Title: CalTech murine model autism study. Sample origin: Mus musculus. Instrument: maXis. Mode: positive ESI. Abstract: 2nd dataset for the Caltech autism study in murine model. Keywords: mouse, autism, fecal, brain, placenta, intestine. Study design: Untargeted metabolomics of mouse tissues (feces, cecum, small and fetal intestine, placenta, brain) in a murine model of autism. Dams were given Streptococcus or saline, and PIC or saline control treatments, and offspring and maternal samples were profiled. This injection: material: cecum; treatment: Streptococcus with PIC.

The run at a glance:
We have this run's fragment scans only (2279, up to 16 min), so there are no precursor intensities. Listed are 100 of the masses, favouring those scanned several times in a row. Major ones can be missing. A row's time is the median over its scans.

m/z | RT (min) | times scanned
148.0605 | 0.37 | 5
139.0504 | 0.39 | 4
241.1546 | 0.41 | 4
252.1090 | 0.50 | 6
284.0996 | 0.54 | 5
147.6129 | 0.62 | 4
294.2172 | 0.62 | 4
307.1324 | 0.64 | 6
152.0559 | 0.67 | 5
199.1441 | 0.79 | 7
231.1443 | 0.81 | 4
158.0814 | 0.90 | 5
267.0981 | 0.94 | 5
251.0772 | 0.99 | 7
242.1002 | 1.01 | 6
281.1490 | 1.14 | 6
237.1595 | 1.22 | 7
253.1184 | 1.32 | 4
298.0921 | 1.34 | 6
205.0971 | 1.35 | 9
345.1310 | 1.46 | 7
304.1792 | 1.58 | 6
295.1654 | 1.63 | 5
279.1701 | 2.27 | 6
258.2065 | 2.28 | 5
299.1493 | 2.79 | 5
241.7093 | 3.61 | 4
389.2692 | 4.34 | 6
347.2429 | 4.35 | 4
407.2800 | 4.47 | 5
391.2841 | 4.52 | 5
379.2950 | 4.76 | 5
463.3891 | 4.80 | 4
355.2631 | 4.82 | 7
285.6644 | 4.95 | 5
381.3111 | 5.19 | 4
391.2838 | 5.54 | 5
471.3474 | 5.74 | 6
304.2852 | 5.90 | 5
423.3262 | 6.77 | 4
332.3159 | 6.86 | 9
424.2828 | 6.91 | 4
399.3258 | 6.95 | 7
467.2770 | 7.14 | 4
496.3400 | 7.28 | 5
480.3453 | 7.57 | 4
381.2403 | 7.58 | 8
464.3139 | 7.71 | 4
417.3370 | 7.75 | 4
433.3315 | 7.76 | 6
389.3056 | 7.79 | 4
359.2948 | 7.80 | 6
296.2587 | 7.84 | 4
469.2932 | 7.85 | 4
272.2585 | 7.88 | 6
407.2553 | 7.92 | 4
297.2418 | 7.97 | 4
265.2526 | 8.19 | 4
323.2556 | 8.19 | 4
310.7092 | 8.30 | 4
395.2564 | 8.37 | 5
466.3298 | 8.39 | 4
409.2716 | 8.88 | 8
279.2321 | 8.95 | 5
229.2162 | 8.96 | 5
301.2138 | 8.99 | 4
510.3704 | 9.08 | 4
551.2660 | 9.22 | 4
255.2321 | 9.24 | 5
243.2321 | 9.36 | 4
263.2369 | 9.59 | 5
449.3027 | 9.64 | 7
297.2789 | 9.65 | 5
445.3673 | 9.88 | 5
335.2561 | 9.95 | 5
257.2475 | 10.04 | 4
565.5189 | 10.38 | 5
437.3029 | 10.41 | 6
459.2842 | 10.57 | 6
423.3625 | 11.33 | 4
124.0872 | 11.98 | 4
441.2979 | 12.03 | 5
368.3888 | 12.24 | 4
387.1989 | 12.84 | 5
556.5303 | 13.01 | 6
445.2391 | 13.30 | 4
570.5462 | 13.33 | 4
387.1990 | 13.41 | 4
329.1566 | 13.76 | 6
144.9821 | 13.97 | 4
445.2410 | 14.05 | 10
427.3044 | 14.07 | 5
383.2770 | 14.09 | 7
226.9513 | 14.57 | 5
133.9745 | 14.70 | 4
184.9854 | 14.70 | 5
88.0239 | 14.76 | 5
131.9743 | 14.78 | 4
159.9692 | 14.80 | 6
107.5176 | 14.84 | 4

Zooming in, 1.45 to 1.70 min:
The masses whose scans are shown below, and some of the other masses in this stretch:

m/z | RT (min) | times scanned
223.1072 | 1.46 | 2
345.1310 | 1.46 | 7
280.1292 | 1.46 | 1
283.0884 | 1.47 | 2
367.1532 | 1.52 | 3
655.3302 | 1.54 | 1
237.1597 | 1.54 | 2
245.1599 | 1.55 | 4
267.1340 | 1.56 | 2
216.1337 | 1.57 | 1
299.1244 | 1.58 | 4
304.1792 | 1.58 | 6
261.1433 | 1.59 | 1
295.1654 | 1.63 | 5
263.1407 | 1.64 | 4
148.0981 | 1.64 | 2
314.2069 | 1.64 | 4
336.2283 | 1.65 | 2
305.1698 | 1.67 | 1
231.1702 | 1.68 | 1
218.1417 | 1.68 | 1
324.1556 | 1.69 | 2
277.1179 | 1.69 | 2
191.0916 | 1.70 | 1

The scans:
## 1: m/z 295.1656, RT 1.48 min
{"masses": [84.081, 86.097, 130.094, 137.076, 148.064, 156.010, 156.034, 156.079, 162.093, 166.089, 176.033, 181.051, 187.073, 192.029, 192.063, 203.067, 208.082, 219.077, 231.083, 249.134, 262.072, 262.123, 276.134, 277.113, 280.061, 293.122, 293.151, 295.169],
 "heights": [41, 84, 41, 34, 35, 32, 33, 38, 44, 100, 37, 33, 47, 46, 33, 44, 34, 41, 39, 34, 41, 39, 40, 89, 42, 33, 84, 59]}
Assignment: Ion formula C15H23N2O4+; adduct and structure open. This scan alone may not settle the call. Much of the strong signal is not assigned to this ion.

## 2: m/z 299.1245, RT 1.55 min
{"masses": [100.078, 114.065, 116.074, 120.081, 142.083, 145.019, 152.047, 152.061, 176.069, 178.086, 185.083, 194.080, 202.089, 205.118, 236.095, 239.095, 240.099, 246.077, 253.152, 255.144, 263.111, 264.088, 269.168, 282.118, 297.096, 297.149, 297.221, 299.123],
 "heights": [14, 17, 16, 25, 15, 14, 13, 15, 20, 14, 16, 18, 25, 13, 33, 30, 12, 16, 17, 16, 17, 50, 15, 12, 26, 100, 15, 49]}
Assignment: Neutral losses: H2O + NH3 to 264.088. Fragments with one fitting formula: 120.081 C8H10N+.

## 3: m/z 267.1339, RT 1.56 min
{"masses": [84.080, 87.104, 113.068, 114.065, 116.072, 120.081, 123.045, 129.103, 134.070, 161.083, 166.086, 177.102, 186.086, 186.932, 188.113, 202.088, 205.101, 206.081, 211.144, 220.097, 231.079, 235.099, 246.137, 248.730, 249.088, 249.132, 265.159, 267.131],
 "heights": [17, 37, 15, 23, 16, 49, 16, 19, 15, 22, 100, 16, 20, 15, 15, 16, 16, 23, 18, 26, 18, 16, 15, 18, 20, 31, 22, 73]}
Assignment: Fragments with one fitting formula: 129.103 C6H13N2O+, 123.045 C7H7O2+, 120.081 C8H10N+, 116.072 C5H10NO2+, 84.080 C5H10N+. Tentative formulas, best first: C13H19N2O4+, score 0.28.

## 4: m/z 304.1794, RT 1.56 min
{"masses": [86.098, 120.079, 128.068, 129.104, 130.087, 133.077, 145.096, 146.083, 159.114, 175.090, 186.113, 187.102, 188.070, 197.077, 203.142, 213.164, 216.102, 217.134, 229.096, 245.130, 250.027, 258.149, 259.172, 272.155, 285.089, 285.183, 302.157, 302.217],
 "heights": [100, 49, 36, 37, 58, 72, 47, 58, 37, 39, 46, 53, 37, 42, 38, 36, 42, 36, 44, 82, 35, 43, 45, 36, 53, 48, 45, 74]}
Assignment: Best ion formula, uncertain: C15H22N5O2+. This scan alone may not settle the call.

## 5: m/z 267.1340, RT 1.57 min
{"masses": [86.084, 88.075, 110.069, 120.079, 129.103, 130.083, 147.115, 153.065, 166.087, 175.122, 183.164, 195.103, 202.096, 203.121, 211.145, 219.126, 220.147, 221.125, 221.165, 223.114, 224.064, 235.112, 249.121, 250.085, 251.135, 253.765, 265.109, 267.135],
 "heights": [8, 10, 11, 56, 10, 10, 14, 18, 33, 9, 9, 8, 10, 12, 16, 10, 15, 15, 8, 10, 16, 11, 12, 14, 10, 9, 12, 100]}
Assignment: C13H19N2O4+; most likely C13H18N2O4 as [M+H]+. No structure assigned.

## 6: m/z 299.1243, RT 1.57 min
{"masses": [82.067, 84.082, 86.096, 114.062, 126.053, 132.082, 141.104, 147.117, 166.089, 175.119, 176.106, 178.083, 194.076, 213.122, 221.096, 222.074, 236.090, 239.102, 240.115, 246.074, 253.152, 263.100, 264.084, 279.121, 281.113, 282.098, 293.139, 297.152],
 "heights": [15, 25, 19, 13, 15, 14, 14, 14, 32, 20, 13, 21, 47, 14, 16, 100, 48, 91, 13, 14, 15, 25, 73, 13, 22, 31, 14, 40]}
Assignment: Neutral losses: NH3 to 282.098, H2O to 281.113, C2H4O2 to 239.102. Fragments with one fitting formula: 147.117 C11H15+, 86.096 C5H12N+, 84.082 C5H10N+.

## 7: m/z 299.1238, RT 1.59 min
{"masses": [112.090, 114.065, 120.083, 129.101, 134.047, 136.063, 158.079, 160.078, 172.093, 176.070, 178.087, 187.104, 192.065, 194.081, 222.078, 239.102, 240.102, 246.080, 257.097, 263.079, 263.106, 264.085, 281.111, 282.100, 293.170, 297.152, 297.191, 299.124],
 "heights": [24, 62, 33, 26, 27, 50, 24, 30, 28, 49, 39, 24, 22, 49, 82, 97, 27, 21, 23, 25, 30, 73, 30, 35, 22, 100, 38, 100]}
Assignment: Best ion formula, uncertain: C13H19N2O6+.

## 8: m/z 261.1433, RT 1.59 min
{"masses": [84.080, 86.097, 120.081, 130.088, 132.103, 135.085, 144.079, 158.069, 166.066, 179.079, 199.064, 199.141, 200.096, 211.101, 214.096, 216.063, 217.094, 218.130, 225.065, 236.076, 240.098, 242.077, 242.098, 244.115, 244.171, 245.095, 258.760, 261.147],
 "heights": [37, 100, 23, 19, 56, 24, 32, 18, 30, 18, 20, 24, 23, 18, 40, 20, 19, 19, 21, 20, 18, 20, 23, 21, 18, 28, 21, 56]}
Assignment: Ion formula C11H21N2O5+; adduct and structure open. This scan alone may not settle the call.

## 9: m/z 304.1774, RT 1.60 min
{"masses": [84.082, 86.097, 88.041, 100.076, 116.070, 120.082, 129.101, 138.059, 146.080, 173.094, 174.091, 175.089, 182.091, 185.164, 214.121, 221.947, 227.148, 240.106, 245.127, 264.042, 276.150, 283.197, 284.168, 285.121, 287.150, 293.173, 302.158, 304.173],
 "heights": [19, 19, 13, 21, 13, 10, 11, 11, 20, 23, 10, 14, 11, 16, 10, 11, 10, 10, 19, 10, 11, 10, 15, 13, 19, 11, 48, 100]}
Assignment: Neutral losses: NH3 to 287.150. Fragments with one fitting formula: 120.082 C8H10N+, 116.070 C5H10NO2+, 86.097 C5H12N+.

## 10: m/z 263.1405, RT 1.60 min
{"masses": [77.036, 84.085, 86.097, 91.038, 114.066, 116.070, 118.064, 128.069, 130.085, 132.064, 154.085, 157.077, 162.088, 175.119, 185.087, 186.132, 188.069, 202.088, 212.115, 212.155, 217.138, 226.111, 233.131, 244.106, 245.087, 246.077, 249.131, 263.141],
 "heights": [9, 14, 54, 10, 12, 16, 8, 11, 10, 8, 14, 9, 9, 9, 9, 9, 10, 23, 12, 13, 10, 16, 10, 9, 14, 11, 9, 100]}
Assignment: Best ion formula, uncertain: C11H23N2O3S+. This scan alone may not settle the call.

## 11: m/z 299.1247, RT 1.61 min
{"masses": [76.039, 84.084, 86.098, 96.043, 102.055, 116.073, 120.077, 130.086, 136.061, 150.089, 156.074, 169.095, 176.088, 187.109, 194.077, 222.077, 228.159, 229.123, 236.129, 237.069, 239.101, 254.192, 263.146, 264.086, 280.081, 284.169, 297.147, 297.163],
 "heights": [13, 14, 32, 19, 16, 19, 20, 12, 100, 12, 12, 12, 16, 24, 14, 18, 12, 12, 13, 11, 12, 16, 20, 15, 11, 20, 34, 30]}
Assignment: Fragments with one fitting formula: 102.055 C4H8NO2+, 86.098 C5H12N+, 76.039 C2H6NO2+.

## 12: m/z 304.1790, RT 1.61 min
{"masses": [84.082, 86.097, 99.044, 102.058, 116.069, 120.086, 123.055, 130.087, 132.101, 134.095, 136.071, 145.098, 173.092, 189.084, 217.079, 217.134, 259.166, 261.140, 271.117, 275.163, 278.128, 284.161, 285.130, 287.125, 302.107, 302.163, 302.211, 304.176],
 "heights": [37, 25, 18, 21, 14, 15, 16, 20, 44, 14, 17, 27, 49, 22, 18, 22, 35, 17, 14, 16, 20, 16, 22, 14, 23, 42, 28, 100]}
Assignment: Best ion formula, uncertain: C15H22N5O2+. This scan alone may not settle the call.

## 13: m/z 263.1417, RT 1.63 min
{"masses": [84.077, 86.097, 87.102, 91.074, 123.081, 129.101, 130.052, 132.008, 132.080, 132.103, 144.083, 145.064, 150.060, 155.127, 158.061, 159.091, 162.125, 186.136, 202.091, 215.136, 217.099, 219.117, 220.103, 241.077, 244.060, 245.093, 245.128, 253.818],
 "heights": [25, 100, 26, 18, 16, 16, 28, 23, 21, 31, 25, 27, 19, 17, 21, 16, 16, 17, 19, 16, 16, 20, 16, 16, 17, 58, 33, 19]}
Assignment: Neutral losses: C2H6O to 217.099. Fragments with one fitting formula: 132.103 C6H14NO2+, 123.081 C8H11O+, 86.097 C5H12N+.

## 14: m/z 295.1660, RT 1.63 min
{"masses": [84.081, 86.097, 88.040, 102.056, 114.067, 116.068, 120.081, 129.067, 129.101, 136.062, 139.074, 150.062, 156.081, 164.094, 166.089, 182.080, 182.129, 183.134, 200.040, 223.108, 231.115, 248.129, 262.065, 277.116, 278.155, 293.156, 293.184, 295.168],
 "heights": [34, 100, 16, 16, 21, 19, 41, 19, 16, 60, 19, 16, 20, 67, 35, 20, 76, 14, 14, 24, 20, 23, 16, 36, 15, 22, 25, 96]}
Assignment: C15H23N2O4+; most likely C15H22N2O4 as [M+H]+. No structure assigned. This scan alone may not settle the call.
Chance of each structure for C15H22N2O4 [M+H]+:
  H-Leu-Tyr-OH, CC(C)CC(N)C(=O)NC(Cc1ccc(O)cc1)C(=O)O (0.26)
  Ile-Tyr, CCC(C)C(N)C(=O)NC(Cc1ccc(O)cc1)C(=O)O (0.05)
  H-Tyr-Leu-OH, CC(C)CC(NC(=O)C(N)Cc1ccc(O)cc1)C(=O)O (0.03)
  other (0.66)
Annotated peaks:
  84.081 = C5H10N+
  86.097 = C5H12N+
  88.040 = C3H6NO2+
  102.056 = C4H8NO2+
  120.081 = C8H10N+
  129.067 = C5H9N2O2+
  139.074 = C8H11O2+
  156.081 = C11H10N+
  182.080 = C9H12NO3+
  223.108 = C11H15N2O3+ (C4H8O lost)
  248.129 = C14H18NO3+ (CH5NO lost)
  295.168 = C15H23N2O4+ precursor

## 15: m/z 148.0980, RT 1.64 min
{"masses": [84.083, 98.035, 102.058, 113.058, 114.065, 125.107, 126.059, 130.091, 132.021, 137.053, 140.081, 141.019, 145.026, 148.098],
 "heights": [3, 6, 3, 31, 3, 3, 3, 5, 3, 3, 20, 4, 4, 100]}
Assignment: Fragments with one fitting formula: 125.107 C7H13N2+.

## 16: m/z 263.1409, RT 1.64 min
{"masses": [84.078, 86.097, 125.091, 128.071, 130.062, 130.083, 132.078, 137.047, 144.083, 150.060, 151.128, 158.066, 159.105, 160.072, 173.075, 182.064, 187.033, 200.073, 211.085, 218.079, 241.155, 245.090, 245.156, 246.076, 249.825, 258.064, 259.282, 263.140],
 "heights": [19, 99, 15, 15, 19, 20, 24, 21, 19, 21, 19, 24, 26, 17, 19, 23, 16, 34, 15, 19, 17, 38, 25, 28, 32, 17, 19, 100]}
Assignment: Best ion formula, uncertain: C11H23N2O3S+. This scan alone may not settle the call.

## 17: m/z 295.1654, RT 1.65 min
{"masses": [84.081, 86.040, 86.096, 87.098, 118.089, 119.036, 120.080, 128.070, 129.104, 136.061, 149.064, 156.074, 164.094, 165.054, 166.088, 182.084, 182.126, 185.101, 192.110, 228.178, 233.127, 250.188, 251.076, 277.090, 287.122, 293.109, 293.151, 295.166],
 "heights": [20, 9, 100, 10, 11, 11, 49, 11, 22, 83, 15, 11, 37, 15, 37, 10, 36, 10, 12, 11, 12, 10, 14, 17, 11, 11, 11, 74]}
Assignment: [M+H]+ of C15H22N2O4; probably H-Leu-Tyr-OH, CC(C)CC(N)C(=O)NC(Cc1ccc(O)cc1)C(=O)O or a near isomer. Likely class: Carboxylic acids and derivatives. This scan alone may not settle the call.
Chance of each structure for C15H22N2O4 [M+H]+:
  H-Leu-Tyr-OH, CC(C)CC(N)C(=O)NC(Cc1ccc(O)cc1)C(=O)O (0.37)
  Ile-Tyr, CCC(C)C(N)C(=O)NC(Cc1ccc(O)cc1)C(=O)O (0.06)
  other (0.57)
Annotated peaks:
  84.081 = C5H10N+
  86.096 = C5H12N+
  120.080 = C8H10N+
  128.070 = C6H10NO2+
  136.061 = C4H10NO4+
  165.054 = C9H9O3+
  233.127 = C13H17N2O2+ (C2H6O2 lost)
  295.166 = C15H23N2O4+ precursor

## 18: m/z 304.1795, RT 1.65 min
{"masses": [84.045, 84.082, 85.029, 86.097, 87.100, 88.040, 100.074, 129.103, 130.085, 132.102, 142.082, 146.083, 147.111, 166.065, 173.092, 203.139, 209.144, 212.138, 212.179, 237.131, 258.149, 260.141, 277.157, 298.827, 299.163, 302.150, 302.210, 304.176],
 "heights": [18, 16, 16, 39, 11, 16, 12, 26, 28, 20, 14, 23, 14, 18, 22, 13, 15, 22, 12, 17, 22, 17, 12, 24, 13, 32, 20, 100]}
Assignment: Fragments with one fitting formula: 88.040 C3H6NO2+, 86.097 C5H12N+, 85.029 C4H5O2+, 84.045 C4H6NO+.

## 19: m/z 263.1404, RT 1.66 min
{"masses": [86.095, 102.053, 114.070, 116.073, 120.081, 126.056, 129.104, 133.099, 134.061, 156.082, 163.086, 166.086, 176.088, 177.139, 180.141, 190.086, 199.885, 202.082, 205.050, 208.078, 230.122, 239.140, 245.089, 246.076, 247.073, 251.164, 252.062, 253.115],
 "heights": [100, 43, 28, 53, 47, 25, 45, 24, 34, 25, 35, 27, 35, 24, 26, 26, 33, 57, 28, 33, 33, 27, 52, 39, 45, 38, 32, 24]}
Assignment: Neutral losses: C3H2O3 to 177.139. Fragments with one fitting formula: 156.082 C11H10N+, 120.081 C8H10N+, 86.095 C5H12N+.

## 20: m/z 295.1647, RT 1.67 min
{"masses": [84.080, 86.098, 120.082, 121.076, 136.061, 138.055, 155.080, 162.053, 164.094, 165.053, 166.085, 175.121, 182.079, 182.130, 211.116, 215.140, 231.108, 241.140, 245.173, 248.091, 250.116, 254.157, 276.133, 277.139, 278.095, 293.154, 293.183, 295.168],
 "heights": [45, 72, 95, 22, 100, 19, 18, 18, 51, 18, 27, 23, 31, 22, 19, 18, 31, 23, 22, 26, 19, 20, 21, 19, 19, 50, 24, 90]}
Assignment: Ion formula C15H23N2O4+; adduct and structure open. This scan alone may not settle the call.

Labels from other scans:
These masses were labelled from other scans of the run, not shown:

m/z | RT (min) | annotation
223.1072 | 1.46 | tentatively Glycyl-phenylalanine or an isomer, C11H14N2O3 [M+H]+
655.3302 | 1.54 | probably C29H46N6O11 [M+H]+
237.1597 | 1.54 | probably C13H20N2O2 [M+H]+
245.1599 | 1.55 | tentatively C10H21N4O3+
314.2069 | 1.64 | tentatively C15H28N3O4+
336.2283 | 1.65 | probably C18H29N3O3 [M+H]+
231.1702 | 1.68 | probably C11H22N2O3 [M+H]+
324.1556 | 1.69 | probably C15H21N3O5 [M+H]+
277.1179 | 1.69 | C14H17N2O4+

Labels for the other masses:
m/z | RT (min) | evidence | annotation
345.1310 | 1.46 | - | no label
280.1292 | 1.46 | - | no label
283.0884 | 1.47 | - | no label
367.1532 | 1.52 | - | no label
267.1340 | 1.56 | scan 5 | probably C13H18N2O4 [M+H]+
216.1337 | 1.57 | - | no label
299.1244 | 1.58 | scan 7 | tentatively C13H19N2O6+
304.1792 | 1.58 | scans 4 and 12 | tentatively C15H22N5O2+
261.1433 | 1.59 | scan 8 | probably C11H21N2O5+
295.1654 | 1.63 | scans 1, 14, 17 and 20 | likely H-Leu-Tyr-OH or an isomer, C15H22N2O4 [M+H]+
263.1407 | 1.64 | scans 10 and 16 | tentatively C11H23N2O3S+
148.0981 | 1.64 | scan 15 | no label
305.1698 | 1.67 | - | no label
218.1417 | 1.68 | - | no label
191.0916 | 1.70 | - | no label